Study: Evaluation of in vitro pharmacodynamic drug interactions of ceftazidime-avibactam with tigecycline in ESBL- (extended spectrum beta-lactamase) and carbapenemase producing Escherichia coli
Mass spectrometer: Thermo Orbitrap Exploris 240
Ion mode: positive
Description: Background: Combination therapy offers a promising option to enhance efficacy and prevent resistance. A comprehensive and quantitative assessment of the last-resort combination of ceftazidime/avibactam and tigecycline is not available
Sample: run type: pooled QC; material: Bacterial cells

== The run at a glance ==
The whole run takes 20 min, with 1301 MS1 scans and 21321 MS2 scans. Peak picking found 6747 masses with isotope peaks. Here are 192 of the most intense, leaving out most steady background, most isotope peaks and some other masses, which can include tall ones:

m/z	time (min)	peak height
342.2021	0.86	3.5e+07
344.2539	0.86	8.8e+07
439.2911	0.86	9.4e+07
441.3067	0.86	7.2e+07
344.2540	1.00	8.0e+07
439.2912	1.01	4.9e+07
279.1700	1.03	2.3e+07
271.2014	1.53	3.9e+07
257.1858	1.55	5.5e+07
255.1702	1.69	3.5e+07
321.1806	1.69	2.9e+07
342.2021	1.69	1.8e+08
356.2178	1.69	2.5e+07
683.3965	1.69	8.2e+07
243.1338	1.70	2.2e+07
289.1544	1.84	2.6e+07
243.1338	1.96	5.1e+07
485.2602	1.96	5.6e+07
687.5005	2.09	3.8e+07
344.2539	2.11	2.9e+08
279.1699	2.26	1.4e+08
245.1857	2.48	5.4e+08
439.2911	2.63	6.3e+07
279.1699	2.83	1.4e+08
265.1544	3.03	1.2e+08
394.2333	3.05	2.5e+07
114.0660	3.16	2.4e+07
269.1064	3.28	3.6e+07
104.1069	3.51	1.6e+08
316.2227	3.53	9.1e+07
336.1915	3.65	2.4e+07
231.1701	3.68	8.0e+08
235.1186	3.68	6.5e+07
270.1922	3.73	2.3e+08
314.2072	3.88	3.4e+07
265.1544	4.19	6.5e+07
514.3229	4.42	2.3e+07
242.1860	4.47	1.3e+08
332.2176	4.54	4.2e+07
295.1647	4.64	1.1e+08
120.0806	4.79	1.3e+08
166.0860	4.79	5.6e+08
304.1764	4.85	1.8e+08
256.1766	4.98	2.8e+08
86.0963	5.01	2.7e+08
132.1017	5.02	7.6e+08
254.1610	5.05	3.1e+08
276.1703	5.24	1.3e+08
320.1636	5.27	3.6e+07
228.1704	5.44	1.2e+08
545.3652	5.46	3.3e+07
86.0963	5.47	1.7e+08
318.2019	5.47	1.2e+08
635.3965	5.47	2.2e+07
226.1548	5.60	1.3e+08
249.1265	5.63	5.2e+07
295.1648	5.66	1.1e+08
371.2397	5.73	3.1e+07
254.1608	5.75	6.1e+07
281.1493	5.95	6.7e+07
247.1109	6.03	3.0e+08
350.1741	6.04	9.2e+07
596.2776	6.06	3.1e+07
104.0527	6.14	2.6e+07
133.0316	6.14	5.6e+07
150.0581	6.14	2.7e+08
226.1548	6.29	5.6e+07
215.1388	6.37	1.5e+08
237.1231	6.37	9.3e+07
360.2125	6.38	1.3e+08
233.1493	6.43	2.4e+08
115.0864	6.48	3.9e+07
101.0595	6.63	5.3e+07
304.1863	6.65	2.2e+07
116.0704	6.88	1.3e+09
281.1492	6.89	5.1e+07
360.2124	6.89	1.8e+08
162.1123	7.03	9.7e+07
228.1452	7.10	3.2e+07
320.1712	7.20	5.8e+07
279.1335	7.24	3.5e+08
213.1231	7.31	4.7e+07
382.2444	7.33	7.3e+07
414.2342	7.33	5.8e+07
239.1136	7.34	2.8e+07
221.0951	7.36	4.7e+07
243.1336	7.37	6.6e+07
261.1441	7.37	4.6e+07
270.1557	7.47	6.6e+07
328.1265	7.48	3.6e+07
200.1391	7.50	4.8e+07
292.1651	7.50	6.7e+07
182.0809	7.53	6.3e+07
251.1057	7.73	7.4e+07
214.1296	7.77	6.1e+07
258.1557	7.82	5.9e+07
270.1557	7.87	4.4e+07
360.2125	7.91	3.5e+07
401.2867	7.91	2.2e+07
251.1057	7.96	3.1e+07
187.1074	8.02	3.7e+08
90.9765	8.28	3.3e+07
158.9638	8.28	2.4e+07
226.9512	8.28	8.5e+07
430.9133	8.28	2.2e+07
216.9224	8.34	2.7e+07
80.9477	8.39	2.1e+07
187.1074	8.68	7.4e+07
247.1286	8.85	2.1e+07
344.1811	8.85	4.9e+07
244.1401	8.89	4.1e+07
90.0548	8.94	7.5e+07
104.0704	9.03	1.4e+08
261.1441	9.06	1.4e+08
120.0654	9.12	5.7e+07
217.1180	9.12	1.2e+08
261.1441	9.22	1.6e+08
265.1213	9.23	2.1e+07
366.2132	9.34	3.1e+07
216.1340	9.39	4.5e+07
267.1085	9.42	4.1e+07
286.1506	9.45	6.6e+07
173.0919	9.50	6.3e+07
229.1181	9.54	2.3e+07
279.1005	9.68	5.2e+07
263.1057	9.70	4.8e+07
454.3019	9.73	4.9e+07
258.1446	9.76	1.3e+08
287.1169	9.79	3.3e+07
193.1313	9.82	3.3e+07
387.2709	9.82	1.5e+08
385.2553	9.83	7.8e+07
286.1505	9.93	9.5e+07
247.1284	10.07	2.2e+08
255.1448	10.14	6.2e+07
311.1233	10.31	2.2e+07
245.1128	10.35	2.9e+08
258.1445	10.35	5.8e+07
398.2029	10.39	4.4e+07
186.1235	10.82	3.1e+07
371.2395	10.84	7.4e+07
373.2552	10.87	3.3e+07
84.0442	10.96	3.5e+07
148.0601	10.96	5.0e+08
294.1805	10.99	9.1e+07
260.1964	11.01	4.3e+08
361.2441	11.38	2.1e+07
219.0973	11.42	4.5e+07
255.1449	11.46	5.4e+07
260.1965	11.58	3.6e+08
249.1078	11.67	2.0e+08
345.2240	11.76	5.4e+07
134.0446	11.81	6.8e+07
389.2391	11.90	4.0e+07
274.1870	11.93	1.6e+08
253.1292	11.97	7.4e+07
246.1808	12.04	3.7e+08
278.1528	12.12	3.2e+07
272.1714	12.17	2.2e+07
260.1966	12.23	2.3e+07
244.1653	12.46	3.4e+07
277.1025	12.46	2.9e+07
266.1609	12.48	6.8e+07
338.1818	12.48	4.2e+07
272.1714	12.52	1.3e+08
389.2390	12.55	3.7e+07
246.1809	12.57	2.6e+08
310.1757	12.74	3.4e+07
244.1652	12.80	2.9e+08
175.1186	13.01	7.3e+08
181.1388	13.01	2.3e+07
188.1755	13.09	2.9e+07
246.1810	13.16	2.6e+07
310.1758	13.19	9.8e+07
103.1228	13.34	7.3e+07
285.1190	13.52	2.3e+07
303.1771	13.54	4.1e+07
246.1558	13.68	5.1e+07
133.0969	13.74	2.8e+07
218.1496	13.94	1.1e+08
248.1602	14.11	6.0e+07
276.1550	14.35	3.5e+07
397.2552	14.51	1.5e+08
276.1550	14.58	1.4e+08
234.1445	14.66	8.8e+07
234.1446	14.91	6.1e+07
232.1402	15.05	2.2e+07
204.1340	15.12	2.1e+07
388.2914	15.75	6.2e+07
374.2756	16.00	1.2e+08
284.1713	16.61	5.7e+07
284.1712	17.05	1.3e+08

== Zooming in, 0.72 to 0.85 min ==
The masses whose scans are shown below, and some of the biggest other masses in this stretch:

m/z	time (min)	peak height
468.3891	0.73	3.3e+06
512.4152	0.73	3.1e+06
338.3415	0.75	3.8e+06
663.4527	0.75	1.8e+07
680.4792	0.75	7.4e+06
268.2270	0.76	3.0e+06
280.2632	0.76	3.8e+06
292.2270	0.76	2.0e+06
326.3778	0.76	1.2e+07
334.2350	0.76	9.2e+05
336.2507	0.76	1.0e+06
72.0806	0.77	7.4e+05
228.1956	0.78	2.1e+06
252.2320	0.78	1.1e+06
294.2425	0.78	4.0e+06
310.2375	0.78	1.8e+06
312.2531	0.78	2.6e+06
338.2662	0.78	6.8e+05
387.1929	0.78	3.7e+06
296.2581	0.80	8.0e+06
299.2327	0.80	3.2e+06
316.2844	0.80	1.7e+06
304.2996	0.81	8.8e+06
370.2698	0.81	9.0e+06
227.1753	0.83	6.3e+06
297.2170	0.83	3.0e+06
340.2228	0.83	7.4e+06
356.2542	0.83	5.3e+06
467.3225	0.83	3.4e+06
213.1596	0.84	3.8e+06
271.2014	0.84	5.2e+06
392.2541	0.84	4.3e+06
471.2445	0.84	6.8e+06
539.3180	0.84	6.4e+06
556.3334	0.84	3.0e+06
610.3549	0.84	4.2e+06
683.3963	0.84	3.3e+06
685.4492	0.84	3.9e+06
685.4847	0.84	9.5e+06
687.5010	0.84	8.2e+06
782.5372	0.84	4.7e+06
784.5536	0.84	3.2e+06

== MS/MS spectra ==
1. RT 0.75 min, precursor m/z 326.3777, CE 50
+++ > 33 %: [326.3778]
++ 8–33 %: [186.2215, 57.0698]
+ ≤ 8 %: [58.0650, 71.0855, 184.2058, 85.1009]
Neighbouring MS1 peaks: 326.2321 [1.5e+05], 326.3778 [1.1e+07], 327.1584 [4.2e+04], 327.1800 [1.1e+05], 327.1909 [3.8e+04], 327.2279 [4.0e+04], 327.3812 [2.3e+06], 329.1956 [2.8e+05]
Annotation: Ion formula C22H48N+; adduct and structure open. Likely class: Organonitrogen compounds.
Assigned peaks: 57.0698 = C4H9+ | 58.0650 = C3H8N+ | 71.0855 = C5H11+ | 85.1009 = C6H13+ | 184.2058 = C12H26N+ | 186.2215 = C12H28N+ | 326.3778 = C22H48N+ (precursor)

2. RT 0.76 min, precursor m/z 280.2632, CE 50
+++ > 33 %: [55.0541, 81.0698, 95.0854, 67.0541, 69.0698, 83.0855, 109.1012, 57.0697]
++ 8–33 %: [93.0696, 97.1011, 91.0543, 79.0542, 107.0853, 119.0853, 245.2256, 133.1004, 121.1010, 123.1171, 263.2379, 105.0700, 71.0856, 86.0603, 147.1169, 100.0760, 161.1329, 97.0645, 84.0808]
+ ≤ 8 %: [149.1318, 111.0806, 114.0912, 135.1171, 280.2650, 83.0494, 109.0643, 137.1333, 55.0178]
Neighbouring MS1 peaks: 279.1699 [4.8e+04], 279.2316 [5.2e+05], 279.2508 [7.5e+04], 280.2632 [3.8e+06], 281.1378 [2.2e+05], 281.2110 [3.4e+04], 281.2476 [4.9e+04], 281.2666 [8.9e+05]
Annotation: Tentatively the lipid FA 18:2 amide (C18H33NO, [M+H]+).
Assigned peaks: 55.0178 = C3H3O+ | 55.0541 = C4H7+ | 57.0697 = C4H9+ | 67.0541 = C5H7+ | 69.0698 = C5H9+ | 71.0856 = C5H11+ | 79.0542 = C6H7+ | 81.0698 = C6H9+ | 83.0494 = C5H7O+ | 83.0855 = C6H11+ | 84.0808 = C5H10N+ | 86.0603 = C4H8NO+ | 91.0543 = C7H7+ | 93.0696 = C7H9+ | 95.0854 = C7H11+ | 97.0645 = C6H9O+ | 97.1011 = C7H13+ | 100.0760 = C5H10NO+ | 105.0700 = C8H9+ | 107.0853 = C8H11+ | 109.0643 = C7H9O+ | 109.1012 = C8H13+ | 111.0806 = C7H11O+ | 114.0912 = C6H12NO+ | 119.0853 = C9H11+ | 121.1010 = C9H13+ | 123.1171 = C9H15+ | 133.1004 = C10H13+ | 135.1171 = C10H15+ | 137.1333 = C10H17+ | 147.1169 = C11H15+ | 149.1318 = C11H17+ | 245.2256 = C18H29+ | 280.2650 = C18H34NO+ (precursor)

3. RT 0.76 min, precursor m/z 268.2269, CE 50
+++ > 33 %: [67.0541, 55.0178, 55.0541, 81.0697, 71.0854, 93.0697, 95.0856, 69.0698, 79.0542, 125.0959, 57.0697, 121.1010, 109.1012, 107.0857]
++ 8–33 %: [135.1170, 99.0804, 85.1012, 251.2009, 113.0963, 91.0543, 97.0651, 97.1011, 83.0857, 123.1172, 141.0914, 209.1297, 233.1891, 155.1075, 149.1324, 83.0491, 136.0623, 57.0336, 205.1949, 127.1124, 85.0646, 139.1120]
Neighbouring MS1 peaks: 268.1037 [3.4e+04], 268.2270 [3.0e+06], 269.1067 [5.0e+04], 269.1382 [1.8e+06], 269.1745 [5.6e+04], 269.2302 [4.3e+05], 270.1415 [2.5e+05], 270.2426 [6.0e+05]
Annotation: Ion formula C16H30NO2+; adduct and structure open.
Assigned peaks: 55.0178 = C3H3O+ | 55.0541 = C4H7+ | 57.0336 = C3H5O+ | 57.0697 = C4H9+ | 67.0541 = C5H7+ | 69.0698 = C5H9+ | 71.0854 = C5H11+ | 79.0542 = C6H7+ | 81.0697 = C6H9+ | 83.0491 = C5H7O+ | 83.0857 = C6H11+ | 85.0646 = C5H9O+ | 85.1012 = C6H13+ | 91.0543 = C7H7+ | 93.0697 = C7H9+ | 95.0856 = C7H11+ | 97.0651 = C6H9O+ | 97.1011 = C7H13+ | 99.0804 = C6H11O+ | 107.0857 = C8H11+ | 109.1012 = C8H13+ | 113.0963 = C7H13O+ | 121.1010 = C9H13+ | 123.1172 = C9H15+ | 125.0959 = C8H13O+ | 127.1124 = C8H15O+ | 135.1170 = C10H15+ | 139.1120 = C9H15O+ | 141.0914 = C8H13O2+ | 149.1324 = C11H17+ | 205.1949 = C15H25+ | 233.1891 = C16H25O+ | 251.2009 = C16H27O2+

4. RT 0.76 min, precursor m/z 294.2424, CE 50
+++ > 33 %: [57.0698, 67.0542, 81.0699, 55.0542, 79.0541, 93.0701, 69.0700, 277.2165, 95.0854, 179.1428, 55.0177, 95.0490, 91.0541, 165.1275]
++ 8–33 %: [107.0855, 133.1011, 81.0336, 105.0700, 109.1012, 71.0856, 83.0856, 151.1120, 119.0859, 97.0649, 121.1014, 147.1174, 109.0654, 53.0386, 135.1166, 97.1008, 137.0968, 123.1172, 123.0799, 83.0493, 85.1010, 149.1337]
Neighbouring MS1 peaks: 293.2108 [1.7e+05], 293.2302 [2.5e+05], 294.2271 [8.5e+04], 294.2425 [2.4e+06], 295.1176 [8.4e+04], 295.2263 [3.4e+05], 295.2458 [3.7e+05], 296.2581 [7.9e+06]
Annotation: Ion formula C18H32NO2+; adduct and structure open.
Assigned peaks: 53.0386 = C4H5+ | 55.0177 = C3H3O+ | 55.0542 = C4H7+ | 57.0698 = C4H9+ | 67.0542 = C5H7+ | 69.0700 = C5H9+ | 71.0856 = C5H11+ | 79.0541 = C6H7+ | 81.0336 = C5H5O+ | 81.0699 = C6H9+ | 83.0493 = C5H7O+ | 83.0856 = C6H11+ | 85.1010 = C6H13+ | 91.0541 = C7H7+ | 93.0701 = C7H9+ | 95.0490 = C6H7O+ | 95.0854 = C7H11+ | 97.0649 = C6H9O+ | 97.1008 = C7H13+ | 105.0700 = C8H9+ | 107.0855 = C8H11+ | 109.0654 = C7H9O+ | 109.1012 = C8H13+ | 119.0859 = C9H11+ | 121.1014 = C9H13+ | 123.0799 = C8H11O+ | 123.1172 = C9H15+ | 133.1011 = C10H13+ | 135.1166 = C10H15+ | 137.0968 = C9H13O+ | 147.1174 = C11H15+ | 151.1120 = C10H15O+ | 165.1275 = C11H17O+ | 179.1428 = C12H19O+ | 277.2165 = C18H29O2+

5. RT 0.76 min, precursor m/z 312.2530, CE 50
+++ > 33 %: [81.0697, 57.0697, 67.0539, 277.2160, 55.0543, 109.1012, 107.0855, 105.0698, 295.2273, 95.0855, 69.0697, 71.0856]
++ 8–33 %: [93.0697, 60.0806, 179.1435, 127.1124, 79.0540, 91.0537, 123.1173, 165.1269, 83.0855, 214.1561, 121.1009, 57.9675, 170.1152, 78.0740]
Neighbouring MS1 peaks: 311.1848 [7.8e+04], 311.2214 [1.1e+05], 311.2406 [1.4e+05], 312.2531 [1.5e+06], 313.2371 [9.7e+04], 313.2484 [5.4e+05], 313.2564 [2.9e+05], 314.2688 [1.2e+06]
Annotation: Ion formula C18H34NO3+; adduct and structure open.
Assigned peaks: 55.0543 = C4H7+ | 57.0697 = C4H9+ | 67.0539 = C5H7+ | 69.0697 = C5H9+ | 71.0856 = C5H11+ | 79.0540 = C6H7+ | 81.0697 = C6H9+ | 83.0855 = C6H11+ | 91.0537 = C7H7+ | 93.0697 = C7H9+ | 95.0855 = C7H11+ | 105.0698 = C8H9+ | 107.0855 = C8H11+ | 109.1012 = C8H13+ | 121.1009 = C9H13+ | 123.1173 = C9H15+ | 127.1124 = C8H15O+ | 165.1269 = C11H17O+ | 179.1435 = C12H19O+ | 277.2160 = C18H29O2+ | 295.2273 = C18H31O3+

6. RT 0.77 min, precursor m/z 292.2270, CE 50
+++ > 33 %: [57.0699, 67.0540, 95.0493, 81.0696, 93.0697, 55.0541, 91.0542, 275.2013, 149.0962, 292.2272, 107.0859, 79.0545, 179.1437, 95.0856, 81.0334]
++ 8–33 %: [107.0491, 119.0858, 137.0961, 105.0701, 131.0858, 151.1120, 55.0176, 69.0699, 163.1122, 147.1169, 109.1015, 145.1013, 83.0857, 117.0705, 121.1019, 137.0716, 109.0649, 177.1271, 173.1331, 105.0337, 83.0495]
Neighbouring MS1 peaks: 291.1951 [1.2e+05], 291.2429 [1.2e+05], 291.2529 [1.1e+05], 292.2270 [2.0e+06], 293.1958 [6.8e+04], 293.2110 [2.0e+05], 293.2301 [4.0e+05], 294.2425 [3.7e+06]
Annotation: Ion formula C18H30NO2+; adduct and structure open.
Assigned peaks: 55.0176 = C3H3O+ | 55.0541 = C4H7+ | 57.0699 = C4H9+ | 67.0540 = C5H7+ | 69.0699 = C5H9+ | 79.0545 = C6H7+ | 81.0334 = C5H5O+ | 81.0696 = C6H9+ | 83.0495 = C5H7O+ | 83.0857 = C6H11+ | 91.0542 = C7H7+ | 93.0697 = C7H9+ | 95.0493 = C6H7O+ | 95.0856 = C7H11+ | 105.0337 = C7H5O+ | 105.0701 = C8H9+ | 107.0491 = C7H7O+ | 107.0859 = C8H11+ | 109.0649 = C7H9O+ | 109.1015 = C8H13+ | 117.0705 = C9H9+ | 119.0858 = C9H11+ | 121.1019 = C9H13+ | 131.0858 = C10H11+ | 137.0961 = C9H13O+ | 145.1013 = C11H13+ | 147.1169 = C11H15+ | 149.0962 = C10H13O+ | 151.1120 = C10H15O+ | 163.1122 = C11H15O+ | 173.1331 = C13H17+ | 177.1271 = C12H17O+ | 179.1437 = C12H19O+ | 275.2013 = C18H27O2+ | 292.2272 = C18H30NO2+ (precursor)

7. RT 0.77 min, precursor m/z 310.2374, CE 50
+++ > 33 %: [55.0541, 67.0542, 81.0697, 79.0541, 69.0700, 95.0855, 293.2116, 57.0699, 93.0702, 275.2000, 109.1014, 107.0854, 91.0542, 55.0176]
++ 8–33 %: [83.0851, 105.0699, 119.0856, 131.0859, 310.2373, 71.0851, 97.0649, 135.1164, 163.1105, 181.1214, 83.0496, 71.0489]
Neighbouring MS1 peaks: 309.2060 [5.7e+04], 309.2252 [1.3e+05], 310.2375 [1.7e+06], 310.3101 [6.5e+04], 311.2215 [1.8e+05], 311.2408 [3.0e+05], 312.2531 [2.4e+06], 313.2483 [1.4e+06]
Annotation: Ion formula C18H32NO3+; adduct and structure open.
Assigned peaks: 55.0176 = C3H3O+ | 55.0541 = C4H7+ | 57.0699 = C4H9+ | 67.0542 = C5H7+ | 69.0700 = C5H9+ | 71.0489 = C4H7O+ | 71.0851 = C5H11+ | 79.0541 = C6H7+ | 81.0697 = C6H9+ | 83.0496 = C5H7O+ | 83.0851 = C6H11+ | 91.0542 = C7H7+ | 93.0702 = C7H9+ | 95.0855 = C7H11+ | 97.0649 = C6H9O+ | 105.0699 = C8H9+ | 107.0854 = C8H11+ | 109.1014 = C8H13+ | 119.0856 = C9H11+ | 131.0859 = C10H11+ | 135.1164 = C10H15+ | 181.1214 = C11H17O2+ | 275.2000 = C18H27O2+ | 293.2116 = C18H29O3+ | 310.2373 = C18H32NO3+ (precursor)

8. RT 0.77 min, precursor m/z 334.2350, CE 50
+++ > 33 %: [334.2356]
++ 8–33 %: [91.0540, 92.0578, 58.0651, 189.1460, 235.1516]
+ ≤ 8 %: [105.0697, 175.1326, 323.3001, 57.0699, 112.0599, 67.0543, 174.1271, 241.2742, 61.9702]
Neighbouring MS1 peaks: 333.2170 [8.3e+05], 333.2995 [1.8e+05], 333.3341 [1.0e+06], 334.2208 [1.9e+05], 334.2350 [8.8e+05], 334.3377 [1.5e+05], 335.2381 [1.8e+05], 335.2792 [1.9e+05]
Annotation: Ion formula probably C18H33NNaO3+.
Assigned peaks: 57.0699 = C4H9+ | 58.0651 = C3H8N+ | 67.0543 = C5H7+ | 91.0540 = C7H7+ | 105.0697 = C8H9+ | 174.1271 = C12H16N+ | 175.1326 = C9H19O3+ | 334.2356 = C18H33NNaO3+ (precursor)

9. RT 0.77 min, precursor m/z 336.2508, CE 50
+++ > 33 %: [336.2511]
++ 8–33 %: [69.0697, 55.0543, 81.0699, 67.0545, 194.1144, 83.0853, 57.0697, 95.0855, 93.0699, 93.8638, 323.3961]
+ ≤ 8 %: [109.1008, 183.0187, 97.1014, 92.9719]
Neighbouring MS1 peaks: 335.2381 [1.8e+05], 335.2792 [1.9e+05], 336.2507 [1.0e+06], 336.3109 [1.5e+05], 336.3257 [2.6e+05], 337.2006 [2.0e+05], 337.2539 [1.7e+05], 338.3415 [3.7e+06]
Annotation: Ion formula C18H35NNaO3+; adduct and structure open. This ion alone may not settle the call.
Assigned peaks: 55.0543 = C4H7+ | 57.0697 = C4H9+ | 67.0545 = C5H7+ | 69.0697 = C5H9+ | 81.0699 = C6H9+ | 83.0853 = C6H11+ | 93.0699 = C7H9+ | 95.0855 = C7H11+ | 97.1014 = C7H13+ | 109.1008 = C8H13+ | 194.1144 = C9H17NNaO2+ | 336.2511 = C18H35NNaO3+ (precursor)

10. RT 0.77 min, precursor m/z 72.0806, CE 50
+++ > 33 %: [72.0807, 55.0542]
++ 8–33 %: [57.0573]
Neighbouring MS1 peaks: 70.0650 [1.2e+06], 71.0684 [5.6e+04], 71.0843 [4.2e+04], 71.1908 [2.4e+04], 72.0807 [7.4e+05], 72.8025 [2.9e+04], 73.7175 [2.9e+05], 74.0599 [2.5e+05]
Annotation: Ion formula C4H10N+; adduct and structure open. Possibly formed in the source.
Assigned peaks: 55.0542 = C4H7+ | 72.0807 = C4H10N+ (precursor)

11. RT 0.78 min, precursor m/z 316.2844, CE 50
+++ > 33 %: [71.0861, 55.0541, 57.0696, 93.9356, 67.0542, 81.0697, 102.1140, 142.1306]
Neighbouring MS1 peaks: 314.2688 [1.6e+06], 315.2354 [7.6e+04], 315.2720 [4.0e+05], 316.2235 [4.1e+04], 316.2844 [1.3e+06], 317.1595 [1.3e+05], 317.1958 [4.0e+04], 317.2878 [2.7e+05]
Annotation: Ion formula C18H38NO3+; adduct and structure open.
Assigned peaks: 55.0541 = C4H7+ | 57.0696 = C4H9+ | 67.0542 = C5H7+ | 71.0861 = C5H11+ | 81.0697 = C6H9+

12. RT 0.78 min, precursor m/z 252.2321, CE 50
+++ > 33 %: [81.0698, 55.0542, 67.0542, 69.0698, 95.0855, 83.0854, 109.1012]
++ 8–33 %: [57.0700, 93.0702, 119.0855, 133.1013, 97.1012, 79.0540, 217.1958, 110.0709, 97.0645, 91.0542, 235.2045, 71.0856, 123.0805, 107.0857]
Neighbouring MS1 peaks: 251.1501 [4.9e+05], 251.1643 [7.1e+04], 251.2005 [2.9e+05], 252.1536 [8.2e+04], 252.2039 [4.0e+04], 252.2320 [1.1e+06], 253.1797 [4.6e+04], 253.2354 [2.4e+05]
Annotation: Ion formula C16H30NO+; adduct and structure open.
Assigned peaks: 55.0542 = C4H7+ | 57.0700 = C4H9+ | 67.0542 = C5H7+ | 69.0698 = C5H9+ | 71.0856 = C5H11+ | 79.0540 = C6H7+ | 81.0698 = C6H9+ | 83.0854 = C6H11+ | 91.0542 = C7H7+ | 93.0702 = C7H9+ | 95.0855 = C7H11+ | 97.0645 = C6H9O+ | 97.1012 = C7H13+ | 107.0857 = C8H11+ | 109.1012 = C8H13+ | 119.0855 = C9H11+ | 123.0805 = C8H11O+ | 133.1013 = C10H13+ | 217.1958 = C16H25+ | 235.2045 = C16H27O+

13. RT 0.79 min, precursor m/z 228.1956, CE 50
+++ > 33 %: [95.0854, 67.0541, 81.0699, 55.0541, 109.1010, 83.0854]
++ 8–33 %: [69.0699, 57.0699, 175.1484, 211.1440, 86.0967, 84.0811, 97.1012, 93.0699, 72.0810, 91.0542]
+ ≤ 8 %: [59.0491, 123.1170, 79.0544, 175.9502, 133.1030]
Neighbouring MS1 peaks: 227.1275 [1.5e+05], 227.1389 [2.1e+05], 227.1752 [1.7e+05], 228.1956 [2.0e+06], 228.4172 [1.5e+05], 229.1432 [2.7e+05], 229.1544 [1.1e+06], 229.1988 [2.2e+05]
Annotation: Ion C13H26NO2+, likely [M+H]+ of C13H25NO2; structure open.
Ranked candidates for C13H25NO2 [M+H]+: 13-aminotridec-8-enoic acid, NCCCCC=CCCCCCCC(=O)O (0.29) | 2-aminotridec-12-enoic acid, C=CCCCCCCCCCC(N)C(=O)O (0.04) | 12-oxotridecanamide, CC(=O)CCCCCCCCCCC(N)=O (0.03) | none of these (0.64)
Assigned peaks: 55.0541 = C4H7+ | 57.0699 = C4H9+ | 59.0491 = C3H7O+ | 67.0541 = C5H7+ | 69.0699 = C5H9+ | 72.0810 = C4H10N+ | 79.0544 = C6H7+ | 81.0699 = C6H9+ | 83.0854 = C6H11+ | 84.0811 = C5H10N+ | 86.0967 = C5H12N+ | 91.0542 = C7H7+ | 93.0699 = C7H9+ | 95.0854 = C7H11+ | 97.1012 = C7H13+ | 109.1010 = C8H13+ | 123.1170 = C9H15+ | 175.1484 = C13H19+

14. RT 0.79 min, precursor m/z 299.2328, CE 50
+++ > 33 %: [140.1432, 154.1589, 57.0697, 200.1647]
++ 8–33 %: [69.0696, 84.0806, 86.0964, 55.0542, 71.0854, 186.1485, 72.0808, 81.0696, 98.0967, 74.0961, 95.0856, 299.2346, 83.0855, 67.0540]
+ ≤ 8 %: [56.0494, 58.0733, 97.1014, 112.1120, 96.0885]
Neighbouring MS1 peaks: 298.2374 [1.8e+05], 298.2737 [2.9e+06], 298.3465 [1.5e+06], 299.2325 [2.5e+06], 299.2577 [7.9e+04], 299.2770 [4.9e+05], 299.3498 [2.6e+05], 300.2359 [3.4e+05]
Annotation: Ion formula C16H31N2O3+; adduct and structure open.
Assigned peaks: 55.0542 = C4H7+ | 56.0494 = C3H6N+ | 57.0697 = C4H9+ | 67.0540 = C5H7+ | 69.0696 = C5H9+ | 71.0854 = C5H11+ | 72.0808 = C4H10N+ | 74.0961 = C4H12N+ | 81.0696 = C6H9+ | 83.0855 = C6H11+ | 84.0806 = C5H10N+ | 86.0964 = C5H12N+ | 95.0856 = C7H11+ | 97.1014 = C7H13+ | 98.0967 = C6H12N+ | 112.1120 = C7H14N+ | 140.1432 = C9H18N+ | 154.1589 = C10H20N+ | 186.1485 = C10H20NO2+ | 200.1647 = C11H22NO2+ | 299.2346 = C16H31N2O3+ (precursor)

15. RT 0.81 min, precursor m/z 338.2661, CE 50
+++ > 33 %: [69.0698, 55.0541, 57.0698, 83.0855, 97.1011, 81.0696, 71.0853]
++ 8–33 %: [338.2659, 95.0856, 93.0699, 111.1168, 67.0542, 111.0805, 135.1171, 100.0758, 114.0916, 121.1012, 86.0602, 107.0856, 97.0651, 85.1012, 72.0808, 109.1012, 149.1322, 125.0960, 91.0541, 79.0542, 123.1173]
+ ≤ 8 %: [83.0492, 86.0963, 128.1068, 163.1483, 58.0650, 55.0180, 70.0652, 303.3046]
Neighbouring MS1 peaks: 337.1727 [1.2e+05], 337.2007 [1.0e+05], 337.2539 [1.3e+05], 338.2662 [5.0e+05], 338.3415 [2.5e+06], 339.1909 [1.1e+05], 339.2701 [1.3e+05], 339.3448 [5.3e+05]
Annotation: Ion formula C18H37NNaO3+; adduct and structure open. This ion alone may not settle the call.
Assigned peaks: 55.0180 = C3H3O+ | 55.0541 = C4H7+ | 57.0698 = C4H9+ | 58.0650 = C3H8N+ | 67.0542 = C5H7+ | 69.0698 = C5H9+ | 70.0652 = C4H8N+ | 71.0853 = C5H11+ | 72.0808 = C4H10N+ | 79.0542 = C6H7+ | 81.0696 = C6H9+ | 83.0492 = C5H7O+ | 83.0855 = C6H11+ | 85.1012 = C6H13+ | 86.0602 = C4H8NO+ | 86.0963 = C5H12N+ | 91.0541 = C7H7+ | 93.0699 = C7H9+ | 95.0856 = C7H11+ | 97.0651 = C6H9O+ | 97.1011 = C7H13+ | 100.0758 = C5H10NO+ | 107.0856 = C8H11+ | 109.1012 = C8H13+ | 111.0805 = C7H11O+ | 111.1168 = C8H15+ | 114.0916 = C6H12NO+ | 121.1012 = C9H13+ | 123.1173 = C9H15+ | 125.0960 = C8H13O+ | 128.1068 = C7H14NO+ | 135.1171 = C10H15+ | 149.1322 = C11H17+ | 163.1483 = C12H19+ | 338.2659 = C18H37NNaO3+ (precursor)

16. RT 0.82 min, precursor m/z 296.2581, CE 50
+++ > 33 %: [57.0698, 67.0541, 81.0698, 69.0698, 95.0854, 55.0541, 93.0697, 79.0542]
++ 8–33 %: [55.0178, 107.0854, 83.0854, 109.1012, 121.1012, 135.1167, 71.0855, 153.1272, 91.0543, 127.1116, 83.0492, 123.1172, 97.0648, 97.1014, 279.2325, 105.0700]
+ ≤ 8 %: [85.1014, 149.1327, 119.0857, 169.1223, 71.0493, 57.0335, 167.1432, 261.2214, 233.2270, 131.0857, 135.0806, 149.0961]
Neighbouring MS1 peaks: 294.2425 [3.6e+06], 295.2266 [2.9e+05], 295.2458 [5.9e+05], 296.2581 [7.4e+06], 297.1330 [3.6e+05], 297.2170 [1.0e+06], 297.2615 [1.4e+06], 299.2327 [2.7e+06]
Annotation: Ion formula C18H34NO2+; adduct and structure open.
Assigned peaks: 55.0178 = C3H3O+ | 55.0541 = C4H7+ | 57.0335 = C3H5O+ | 57.0698 = C4H9+ | 67.0541 = C5H7+ | 69.0698 = C5H9+ | 71.0493 = C4H7O+ | 71.0855 = C5H11+ | 79.0542 = C6H7+ | 81.0698 = C6H9+ | 83.0492 = C5H7O+ | 83.0854 = C6H11+ | 85.1014 = C6H13+ | 91.0543 = C7H7+ | 93.0697 = C7H9+ | 95.0854 = C7H11+ | 97.0648 = C6H9O+ | 97.1014 = C7H13+ | 105.0700 = C8H9+ | 107.0854 = C8H11+ | 109.1012 = C8H13+ | 119.0857 = C9H11+ | 121.1012 = C9H13+ | 123.1172 = C9H15+ | 127.1116 = C8H15O+ | 131.0857 = C10H11+ | 135.0806 = C9H11O+ | 135.1167 = C10H15+ | 149.0961 = C10H13O+ | 149.1327 = C11H17+ | 153.1272 = C10H17O+ | 167.1432 = C11H19O+ | 169.1223 = C10H17O2+ | 233.2270 = C17H29+ | 261.2214 = C18H29O+ | 279.2325 = C18H31O2+

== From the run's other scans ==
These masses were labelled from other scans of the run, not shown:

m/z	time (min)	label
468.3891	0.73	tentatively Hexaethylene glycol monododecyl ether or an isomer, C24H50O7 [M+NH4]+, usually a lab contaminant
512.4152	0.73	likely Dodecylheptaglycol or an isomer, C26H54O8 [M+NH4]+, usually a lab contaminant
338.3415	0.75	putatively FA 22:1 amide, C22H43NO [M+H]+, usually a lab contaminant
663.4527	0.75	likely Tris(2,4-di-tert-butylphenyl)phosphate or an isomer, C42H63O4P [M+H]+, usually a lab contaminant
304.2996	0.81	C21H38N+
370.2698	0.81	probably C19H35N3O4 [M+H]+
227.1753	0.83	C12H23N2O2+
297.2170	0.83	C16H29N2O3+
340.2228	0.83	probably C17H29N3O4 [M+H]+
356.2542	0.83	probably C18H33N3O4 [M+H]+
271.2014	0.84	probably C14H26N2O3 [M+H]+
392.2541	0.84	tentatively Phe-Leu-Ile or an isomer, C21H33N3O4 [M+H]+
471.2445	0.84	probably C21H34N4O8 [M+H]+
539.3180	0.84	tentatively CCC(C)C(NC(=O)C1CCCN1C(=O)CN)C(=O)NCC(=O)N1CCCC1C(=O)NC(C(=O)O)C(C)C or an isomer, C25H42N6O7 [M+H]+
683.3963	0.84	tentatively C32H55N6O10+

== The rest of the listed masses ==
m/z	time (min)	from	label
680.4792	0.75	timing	probably [M+NH4]+ of the molecule that gives 663.4527 (likely Tris(2,4-di-tert-butylphenyl)phosphate or an isomer), usually a lab contaminant
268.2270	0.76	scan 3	C16H30NO2+
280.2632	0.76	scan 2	tentatively FA 18:2 amide, C18H33NO [M+H]+
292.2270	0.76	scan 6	C18H30NO2+
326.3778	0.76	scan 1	C22H48N+
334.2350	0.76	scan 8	tentatively C18H33NNaO3+
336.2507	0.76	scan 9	probably C18H35NNaO3+
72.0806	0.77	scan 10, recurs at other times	C4H10N+ (perhaps background, or a peak's tail)
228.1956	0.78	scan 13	probably C13H25NO2 [M+H]+
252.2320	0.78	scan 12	C16H30NO+
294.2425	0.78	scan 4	C18H32NO2+
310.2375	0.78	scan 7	C18H32NO3+
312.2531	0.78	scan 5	C18H34NO3+
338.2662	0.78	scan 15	probably C18H37NNaO3+
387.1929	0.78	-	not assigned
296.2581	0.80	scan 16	C18H34NO2+
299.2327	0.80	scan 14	C16H31N2O3+
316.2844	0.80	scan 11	C18H38NO3+
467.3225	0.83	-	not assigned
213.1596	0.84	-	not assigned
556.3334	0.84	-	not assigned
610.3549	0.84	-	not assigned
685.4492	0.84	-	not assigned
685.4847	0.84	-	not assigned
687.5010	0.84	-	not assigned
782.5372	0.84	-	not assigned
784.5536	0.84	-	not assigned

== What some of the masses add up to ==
- At 0.75 min, 2 masses probably come from one molecule, likely Tris(2,4-di-tert-butylphenyl)phosphate or an isomer (C42H63O4P), usually a lab contaminant: 663.4527 [M+H]+ and 680.4792 [M+NH4]+.